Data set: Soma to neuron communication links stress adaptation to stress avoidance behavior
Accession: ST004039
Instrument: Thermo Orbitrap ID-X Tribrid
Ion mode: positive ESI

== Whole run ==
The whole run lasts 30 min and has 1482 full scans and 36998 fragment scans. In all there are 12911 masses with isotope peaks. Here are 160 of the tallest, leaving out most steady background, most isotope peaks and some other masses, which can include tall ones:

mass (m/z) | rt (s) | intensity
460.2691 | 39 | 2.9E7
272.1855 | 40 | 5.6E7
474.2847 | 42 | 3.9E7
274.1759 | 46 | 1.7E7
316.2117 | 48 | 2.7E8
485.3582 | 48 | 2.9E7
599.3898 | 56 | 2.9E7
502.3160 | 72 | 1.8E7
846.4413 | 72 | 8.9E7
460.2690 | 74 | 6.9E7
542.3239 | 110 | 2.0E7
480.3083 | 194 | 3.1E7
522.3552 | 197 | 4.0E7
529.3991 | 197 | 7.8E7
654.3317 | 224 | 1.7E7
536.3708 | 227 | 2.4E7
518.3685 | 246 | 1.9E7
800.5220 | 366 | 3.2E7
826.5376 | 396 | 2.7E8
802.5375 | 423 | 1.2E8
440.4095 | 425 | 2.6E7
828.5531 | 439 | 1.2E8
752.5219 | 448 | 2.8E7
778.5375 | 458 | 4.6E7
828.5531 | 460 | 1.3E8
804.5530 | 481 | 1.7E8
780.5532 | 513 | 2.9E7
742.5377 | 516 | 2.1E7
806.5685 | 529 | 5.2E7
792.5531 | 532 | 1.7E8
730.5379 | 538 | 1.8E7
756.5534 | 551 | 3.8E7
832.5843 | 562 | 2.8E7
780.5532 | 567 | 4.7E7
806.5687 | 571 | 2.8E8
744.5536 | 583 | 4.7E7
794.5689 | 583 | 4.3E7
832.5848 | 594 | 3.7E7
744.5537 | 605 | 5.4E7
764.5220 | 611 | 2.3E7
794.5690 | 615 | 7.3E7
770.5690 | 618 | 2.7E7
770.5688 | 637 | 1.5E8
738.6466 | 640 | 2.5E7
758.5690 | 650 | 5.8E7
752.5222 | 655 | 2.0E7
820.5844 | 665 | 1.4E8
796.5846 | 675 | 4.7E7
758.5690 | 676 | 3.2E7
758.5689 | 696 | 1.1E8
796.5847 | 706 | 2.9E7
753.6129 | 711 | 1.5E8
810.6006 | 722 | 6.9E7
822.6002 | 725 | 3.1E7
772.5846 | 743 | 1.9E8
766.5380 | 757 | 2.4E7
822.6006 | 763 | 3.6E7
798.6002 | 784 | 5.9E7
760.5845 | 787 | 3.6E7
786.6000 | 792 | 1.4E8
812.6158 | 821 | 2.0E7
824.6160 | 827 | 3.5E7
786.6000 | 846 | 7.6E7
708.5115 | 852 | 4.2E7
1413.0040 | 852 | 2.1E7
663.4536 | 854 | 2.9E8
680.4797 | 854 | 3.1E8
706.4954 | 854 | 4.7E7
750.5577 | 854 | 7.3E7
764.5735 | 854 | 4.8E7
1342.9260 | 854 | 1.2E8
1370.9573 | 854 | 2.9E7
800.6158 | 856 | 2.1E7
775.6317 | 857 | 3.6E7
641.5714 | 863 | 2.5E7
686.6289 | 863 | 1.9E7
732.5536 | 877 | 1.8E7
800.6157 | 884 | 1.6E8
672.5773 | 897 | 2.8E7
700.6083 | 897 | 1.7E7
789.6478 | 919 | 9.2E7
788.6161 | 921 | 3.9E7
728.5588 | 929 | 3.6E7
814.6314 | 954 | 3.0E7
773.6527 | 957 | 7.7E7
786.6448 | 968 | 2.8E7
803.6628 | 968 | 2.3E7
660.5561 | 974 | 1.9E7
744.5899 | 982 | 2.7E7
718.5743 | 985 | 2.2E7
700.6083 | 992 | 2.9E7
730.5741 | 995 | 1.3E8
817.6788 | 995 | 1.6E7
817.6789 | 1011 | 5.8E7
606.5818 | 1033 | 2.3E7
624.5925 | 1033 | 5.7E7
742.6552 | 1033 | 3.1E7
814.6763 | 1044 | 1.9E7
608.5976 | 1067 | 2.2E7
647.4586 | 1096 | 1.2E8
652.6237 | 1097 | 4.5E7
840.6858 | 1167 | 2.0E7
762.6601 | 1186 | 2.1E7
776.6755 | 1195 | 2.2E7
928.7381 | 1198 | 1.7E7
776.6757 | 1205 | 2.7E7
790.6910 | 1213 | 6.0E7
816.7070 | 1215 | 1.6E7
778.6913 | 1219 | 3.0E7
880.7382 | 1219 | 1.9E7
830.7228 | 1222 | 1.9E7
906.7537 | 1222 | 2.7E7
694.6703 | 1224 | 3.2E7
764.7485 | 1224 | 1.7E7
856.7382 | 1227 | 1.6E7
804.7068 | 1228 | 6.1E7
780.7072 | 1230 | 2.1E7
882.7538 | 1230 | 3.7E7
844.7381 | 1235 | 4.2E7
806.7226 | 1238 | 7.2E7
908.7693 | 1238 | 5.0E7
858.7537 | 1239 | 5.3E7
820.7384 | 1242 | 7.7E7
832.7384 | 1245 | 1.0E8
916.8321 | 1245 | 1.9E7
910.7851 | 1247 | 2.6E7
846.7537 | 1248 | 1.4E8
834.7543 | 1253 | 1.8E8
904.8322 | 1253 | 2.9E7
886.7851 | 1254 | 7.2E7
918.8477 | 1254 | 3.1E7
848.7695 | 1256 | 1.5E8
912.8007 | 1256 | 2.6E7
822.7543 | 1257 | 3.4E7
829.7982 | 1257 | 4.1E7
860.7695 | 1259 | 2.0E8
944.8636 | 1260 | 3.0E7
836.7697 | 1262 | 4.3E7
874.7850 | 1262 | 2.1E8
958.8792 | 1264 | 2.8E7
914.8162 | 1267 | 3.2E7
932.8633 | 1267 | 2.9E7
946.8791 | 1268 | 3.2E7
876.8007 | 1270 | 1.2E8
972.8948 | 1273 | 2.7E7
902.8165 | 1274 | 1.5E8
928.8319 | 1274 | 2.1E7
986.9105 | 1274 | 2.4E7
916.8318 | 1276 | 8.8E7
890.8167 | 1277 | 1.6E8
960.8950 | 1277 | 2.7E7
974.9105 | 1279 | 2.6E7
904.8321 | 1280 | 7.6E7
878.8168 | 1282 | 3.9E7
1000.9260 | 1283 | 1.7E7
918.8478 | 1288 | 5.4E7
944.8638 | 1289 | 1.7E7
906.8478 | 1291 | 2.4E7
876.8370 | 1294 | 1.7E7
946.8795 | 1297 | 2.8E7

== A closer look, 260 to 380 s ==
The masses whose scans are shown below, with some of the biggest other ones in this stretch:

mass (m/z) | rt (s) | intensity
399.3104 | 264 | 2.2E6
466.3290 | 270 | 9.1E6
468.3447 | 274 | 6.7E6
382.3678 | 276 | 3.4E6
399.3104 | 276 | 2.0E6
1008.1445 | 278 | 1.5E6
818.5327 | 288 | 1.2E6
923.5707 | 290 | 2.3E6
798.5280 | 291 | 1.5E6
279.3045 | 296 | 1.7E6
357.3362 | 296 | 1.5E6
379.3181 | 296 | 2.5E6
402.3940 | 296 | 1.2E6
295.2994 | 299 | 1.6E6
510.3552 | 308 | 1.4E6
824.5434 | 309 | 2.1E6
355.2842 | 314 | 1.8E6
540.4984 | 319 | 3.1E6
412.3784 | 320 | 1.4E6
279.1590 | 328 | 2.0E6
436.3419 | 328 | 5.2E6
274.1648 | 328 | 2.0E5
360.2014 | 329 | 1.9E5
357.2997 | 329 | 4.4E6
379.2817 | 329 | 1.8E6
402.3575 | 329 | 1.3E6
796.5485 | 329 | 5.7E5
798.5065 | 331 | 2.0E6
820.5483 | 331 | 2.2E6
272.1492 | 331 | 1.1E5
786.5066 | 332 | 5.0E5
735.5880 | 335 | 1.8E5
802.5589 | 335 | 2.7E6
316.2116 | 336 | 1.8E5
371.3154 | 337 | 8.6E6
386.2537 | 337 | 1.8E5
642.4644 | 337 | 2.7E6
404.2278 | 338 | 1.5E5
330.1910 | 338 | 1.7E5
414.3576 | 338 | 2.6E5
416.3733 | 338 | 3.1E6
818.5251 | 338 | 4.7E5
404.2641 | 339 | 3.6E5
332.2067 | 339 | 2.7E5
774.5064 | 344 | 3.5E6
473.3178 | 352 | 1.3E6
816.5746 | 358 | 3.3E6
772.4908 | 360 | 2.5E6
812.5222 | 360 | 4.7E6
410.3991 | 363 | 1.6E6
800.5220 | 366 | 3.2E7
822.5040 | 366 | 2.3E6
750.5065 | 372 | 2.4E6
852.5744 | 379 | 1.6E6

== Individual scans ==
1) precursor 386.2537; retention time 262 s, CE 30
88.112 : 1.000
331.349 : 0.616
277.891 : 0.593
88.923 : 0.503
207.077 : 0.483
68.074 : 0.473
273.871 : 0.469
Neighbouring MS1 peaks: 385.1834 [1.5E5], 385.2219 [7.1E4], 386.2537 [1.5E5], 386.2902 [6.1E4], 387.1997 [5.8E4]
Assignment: Tentative composition C20H36NO6+. Much of the strong signal is not assigned to this ion. The spectrum may be mixed.

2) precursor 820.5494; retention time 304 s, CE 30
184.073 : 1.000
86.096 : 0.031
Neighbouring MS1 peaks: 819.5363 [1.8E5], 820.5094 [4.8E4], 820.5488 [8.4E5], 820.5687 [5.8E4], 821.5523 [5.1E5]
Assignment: Likely the lipid PC 38:7;O (C46H78NO9P, [M+H]+). Confidence 0.89.
Fragment ions: 184.073: C5H15NO4P+

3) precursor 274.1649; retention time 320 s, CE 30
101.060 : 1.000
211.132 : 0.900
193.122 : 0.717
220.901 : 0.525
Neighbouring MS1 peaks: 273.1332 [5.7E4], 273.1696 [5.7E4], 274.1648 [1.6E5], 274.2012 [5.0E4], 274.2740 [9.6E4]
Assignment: Composition C13H24NO5+; not identified further. Confidence 0.92.
Fragment ions: 211.132: C12H19O3+ (CH5NO2 lost); 193.122: C12H17O2+; 101.060: C5H9O2+ (C8H15NO3 lost)

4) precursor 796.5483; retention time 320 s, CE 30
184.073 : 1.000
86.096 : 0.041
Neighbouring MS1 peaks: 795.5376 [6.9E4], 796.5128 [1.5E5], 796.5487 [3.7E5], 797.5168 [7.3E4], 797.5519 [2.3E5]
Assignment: Ion C44H79NO9P+, likely [M+H]+ of C44H78NO9P; structure open. Confidence 0.96. Likely class: Glycerophospholipids.
Fragment ions: 184.073: C5H15NO4P+; 86.096: C5H12N+

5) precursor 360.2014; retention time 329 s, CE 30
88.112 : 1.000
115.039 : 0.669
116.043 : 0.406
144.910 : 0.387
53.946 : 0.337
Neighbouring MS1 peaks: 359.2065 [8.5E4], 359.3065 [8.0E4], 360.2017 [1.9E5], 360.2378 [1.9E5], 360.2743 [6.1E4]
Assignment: Tentative composition C17H30NO7+. Another ion of the same compound would help confirm this. Confidence 0.59. The spectrum may be mixed.
Fragment ions: 115.039: C5H7O3+; 88.112: C5H14N+

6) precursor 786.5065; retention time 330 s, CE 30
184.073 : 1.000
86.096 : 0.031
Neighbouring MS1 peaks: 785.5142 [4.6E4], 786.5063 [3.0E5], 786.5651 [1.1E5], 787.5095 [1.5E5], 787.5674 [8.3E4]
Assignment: Tentative composition C45H73NO8P+. Confidence 0.72. Likely class: Glycerophospholipids.
Fragment ions: 184.073: C5H15NO4P+

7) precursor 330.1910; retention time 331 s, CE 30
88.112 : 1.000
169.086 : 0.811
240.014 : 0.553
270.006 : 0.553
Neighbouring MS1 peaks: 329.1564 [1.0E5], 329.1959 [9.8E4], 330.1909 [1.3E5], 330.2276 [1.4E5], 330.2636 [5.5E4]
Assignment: Tentative composition C16H28NO6+. Confidence 0.89. The spectrum may be mixed.
Fragment ions: 169.086: C9H13O3+ (C7H15NO3 lost); 88.112: C5H14N+

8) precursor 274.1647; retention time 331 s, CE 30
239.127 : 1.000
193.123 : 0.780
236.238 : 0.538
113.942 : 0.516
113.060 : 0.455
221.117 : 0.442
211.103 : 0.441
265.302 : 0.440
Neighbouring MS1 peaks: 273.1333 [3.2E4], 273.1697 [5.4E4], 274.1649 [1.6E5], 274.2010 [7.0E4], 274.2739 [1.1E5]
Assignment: Tentative composition C13H24NO5+. A better scan would help confirm this. Confidence 0.76. The spectrum may be mixed.
Fragment ions: 239.127: C13H19O4+ (H2O + NH3 lost); 221.117: C13H17O3+ (2 H2O + NH3 lost); 193.123: C12H17O2+; 113.060: C6H9O2+ (C7H15NO3 lost)

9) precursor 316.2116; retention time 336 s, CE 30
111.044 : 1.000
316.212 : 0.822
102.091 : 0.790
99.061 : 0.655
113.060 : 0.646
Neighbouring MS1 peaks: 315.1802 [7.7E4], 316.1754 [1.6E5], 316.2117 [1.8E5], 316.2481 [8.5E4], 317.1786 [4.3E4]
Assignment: Tentative composition C16H30NO5+. A better scan would help confirm this. Confidence 0.85. The spectrum may be mixed.
Fragment ions: 316.212: C16H30NO5+ precursor; 113.060: C6H9O2+; 111.044: C6H7O2+; 102.091: C5H12NO+

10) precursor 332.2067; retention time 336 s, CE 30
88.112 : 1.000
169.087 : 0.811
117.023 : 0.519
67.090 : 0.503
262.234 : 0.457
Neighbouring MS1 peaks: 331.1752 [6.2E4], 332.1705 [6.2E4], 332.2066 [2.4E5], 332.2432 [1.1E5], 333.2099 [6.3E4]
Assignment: Tentative composition C16H30NO6+. A better scan would help confirm this.

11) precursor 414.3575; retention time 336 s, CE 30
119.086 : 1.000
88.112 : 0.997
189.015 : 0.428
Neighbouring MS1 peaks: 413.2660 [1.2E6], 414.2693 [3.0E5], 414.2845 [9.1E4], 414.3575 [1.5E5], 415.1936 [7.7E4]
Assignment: Tentative composition C24H48NO4+. Confidence 0.86. The spectrum may be mixed.
Fragment ions: 119.086: C9H11+; 88.112: C5H14N+

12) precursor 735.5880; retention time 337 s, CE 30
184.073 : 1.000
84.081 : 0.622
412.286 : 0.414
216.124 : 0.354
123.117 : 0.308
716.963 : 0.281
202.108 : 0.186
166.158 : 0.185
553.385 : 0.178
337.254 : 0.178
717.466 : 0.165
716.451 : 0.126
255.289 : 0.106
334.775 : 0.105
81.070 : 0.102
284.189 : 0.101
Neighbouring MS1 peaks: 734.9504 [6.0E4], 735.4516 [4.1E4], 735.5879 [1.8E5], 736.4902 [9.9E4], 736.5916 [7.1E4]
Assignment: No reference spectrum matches. No confident formula. Small ions: 84.081 C5H10N+, 81.070 C6H9+. Often a marker: 84.081 (lysine or pipecolate immonium); isomers are possible.

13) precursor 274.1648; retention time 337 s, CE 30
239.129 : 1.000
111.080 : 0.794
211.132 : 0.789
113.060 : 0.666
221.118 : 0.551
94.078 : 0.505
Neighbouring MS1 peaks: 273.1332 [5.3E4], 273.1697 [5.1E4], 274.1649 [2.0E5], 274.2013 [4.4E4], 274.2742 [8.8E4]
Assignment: Ion C13H24NO5+, likely [M+NH4]+ of C13H20O5; structure open. Confidence 0.94.
Fragment ions: 211.132: C12H19O3+ (CH5NO2 lost); 113.060: C6H9O2+ (C7H15NO3 lost); 111.080: C7H11O+ (C6H13NO4 lost)

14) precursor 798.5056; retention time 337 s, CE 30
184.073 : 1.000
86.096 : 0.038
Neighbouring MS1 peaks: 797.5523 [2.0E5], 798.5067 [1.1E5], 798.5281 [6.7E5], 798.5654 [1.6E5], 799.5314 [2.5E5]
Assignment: Tentative composition C46H73NO8P+. Confidence 0.61. The spectrum may be mixed.
Fragment ions: 184.073: C5H15NO4P+

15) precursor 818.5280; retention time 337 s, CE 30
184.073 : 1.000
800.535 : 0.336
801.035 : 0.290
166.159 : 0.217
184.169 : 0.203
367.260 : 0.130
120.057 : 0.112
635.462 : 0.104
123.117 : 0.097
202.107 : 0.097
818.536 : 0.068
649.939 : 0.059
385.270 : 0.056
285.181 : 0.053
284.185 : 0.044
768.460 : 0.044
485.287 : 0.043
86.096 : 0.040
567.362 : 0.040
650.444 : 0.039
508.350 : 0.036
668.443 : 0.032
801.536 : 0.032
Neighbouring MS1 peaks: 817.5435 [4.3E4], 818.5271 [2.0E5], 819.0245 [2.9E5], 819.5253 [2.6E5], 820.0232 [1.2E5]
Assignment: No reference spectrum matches. No confident formula. Small ions: 166.159 C11H20N+, 123.117 C9H15+. The spectrum may be mixed.

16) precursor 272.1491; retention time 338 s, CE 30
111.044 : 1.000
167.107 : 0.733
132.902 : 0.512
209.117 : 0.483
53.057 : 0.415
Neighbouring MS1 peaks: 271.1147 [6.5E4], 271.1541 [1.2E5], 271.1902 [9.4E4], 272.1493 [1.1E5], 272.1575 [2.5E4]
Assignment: Tentative composition C13H22NO5+. A better scan would help confirm this. Confidence 0.77.
Fragment ions: 209.117: C12H17O3+ (CH5NO2 lost); 167.107: C10H15O2+ (C3H7NO3 lost); 111.044: C6H7O2+ (C7H15NO3 lost)

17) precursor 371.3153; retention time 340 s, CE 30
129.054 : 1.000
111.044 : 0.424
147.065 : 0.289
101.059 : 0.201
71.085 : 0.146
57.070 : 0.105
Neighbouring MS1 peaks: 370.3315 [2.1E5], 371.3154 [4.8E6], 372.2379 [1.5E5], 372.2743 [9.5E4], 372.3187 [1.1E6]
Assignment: [M+H]+, C22H42O4, CCC(CCCC)COC(=O)CCCCC(=O)OCC(CC)CCCC, Di(2-ethylhexyl) adipate [level 2] Regioisomers cannot be ruled out by MS2. Class: Lipids and lipid-like molecules > Fatty Acyls.
Fragment ions: 147.065: C6H11O4+; 129.054: C6H9O3+; 111.044: C6H7O2+; 101.059: C5H9O2+; 71.085: C5H11+; 57.070: C4H9+ (*CCCC)

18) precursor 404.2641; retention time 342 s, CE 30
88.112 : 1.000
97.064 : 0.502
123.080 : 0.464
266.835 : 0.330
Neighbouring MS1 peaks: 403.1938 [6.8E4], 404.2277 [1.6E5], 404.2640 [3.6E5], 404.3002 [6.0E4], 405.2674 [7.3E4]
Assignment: Composition C20H38NO7+; not identified further. Confidence 0.90.
Fragment ions: 123.080: C8H11O+; 97.064: C6H9O+; 88.112: C5H14N+

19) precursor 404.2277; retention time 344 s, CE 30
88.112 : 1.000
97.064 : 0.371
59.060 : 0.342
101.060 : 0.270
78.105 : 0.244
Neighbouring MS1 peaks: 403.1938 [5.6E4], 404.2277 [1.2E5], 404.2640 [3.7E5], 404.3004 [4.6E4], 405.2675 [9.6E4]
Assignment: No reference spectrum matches. No confident formula. Small ions: 101.060 C5H9O2+, 97.064 C6H9O+, 88.112 C5H14N+, 59.060 C2H7N2+. The spectrum may be mixed.

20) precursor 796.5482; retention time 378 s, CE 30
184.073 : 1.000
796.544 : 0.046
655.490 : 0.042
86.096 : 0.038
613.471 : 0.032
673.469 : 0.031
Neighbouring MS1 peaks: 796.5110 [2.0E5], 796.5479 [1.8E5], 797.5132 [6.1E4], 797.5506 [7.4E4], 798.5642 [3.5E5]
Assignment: Ion C44H79NO9P+, likely [M+H]+ of C44H78NO9P; structure open. Confidence 0.92. Likely class: Glycerophospholipids.
Fragment ions: 796.544: C44H79NO9P+ precursor; 655.490: C34H72O9P+ (C10H7N lost); 184.073: C5H15NO4P+

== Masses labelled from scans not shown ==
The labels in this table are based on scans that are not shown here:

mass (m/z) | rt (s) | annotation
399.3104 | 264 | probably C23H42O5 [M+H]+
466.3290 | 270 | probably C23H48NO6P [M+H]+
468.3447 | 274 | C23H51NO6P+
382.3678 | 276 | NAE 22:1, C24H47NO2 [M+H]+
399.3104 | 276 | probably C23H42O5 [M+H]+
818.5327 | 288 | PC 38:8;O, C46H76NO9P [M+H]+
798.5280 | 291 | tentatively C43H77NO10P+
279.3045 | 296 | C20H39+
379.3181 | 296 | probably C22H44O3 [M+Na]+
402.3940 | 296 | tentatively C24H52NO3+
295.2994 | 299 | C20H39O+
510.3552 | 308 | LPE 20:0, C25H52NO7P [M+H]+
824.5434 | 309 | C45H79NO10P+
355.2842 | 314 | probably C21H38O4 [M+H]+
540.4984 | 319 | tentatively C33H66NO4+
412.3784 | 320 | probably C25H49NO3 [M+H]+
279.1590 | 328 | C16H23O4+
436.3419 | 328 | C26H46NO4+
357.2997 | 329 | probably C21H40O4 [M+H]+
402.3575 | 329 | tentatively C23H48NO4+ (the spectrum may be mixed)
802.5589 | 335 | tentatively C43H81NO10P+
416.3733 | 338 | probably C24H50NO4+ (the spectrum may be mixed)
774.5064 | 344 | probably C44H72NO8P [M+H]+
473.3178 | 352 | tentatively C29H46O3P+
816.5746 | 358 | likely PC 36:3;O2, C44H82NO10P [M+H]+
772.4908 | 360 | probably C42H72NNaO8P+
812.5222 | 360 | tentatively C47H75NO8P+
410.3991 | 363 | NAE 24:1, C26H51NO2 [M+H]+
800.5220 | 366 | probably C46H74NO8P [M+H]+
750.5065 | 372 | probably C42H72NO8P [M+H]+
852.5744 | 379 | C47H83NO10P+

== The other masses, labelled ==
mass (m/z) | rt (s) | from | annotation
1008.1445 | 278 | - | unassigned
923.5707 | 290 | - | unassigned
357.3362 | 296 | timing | probably [M+H]+ of the molecule that gives 379.3181 (C22H44O3)
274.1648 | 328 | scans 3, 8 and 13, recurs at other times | probably C13H20O5 [M+NH4]+ (perhaps background, or a peak's tail)
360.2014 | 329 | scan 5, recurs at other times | tentatively C17H30NO7+ (the spectrum may be mixed) (perhaps background, or a peak's tail)
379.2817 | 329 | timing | probably [M+Na]+ of the molecule that gives 357.2997 (C21H40O4)
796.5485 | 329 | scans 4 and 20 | probably C44H78NO9P [M+H]+
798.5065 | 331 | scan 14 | tentatively C46H73NO8P+ (the spectrum may be mixed)
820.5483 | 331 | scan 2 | likely PC 38:7;O, C46H78NO9P [M+H]+
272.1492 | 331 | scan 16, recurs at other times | tentatively C13H22NO5+ (perhaps background, or a peak's tail)
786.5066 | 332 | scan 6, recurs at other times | tentatively C45H73NO8P+ (perhaps background, or a peak's tail)
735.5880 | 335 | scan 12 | unassigned
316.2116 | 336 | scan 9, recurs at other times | tentatively C16H30NO5+ (the spectrum may be mixed) (perhaps background, or a peak's tail)
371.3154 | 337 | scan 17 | putatively Di(2-ethylhexyl) adipate, C22H42O4 [M+H]+, usually a lab contaminant
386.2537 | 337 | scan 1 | tentatively C20H36NO6+ (the spectrum may be mixed)
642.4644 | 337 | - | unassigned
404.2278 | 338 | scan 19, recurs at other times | unassigned (perhaps background, or a peak's tail)
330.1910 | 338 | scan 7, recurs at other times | tentatively C16H28NO6+ (the spectrum may be mixed) (perhaps background, or a peak's tail)
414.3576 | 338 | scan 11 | tentatively C24H48NO4+ (the spectrum may be mixed)
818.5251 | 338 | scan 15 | unassigned
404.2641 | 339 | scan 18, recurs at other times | C20H38NO7+ (perhaps background, or a peak's tail)
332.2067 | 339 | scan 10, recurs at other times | tentatively C16H30NO6+ (perhaps background, or a peak's tail)
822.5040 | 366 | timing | probably [M+Na]+ of the molecule that gives 800.5220 (C46H74NO8P)

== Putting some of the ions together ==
- At 296 s, 2 masses probably come from one molecule, C22H44O3: 379.3181 [M+Na]+ and 357.3362 [M+H]+.
- At 329 s, 2 masses probably come from one molecule, C21H40O4: 357.2997 [M+H]+ and 379.2817 [M+Na]+.
- At 366 s, 2 masses probably come from one molecule, C46H74NO8P: 800.5220 [M+H]+ and 822.5040 [M+Na]+.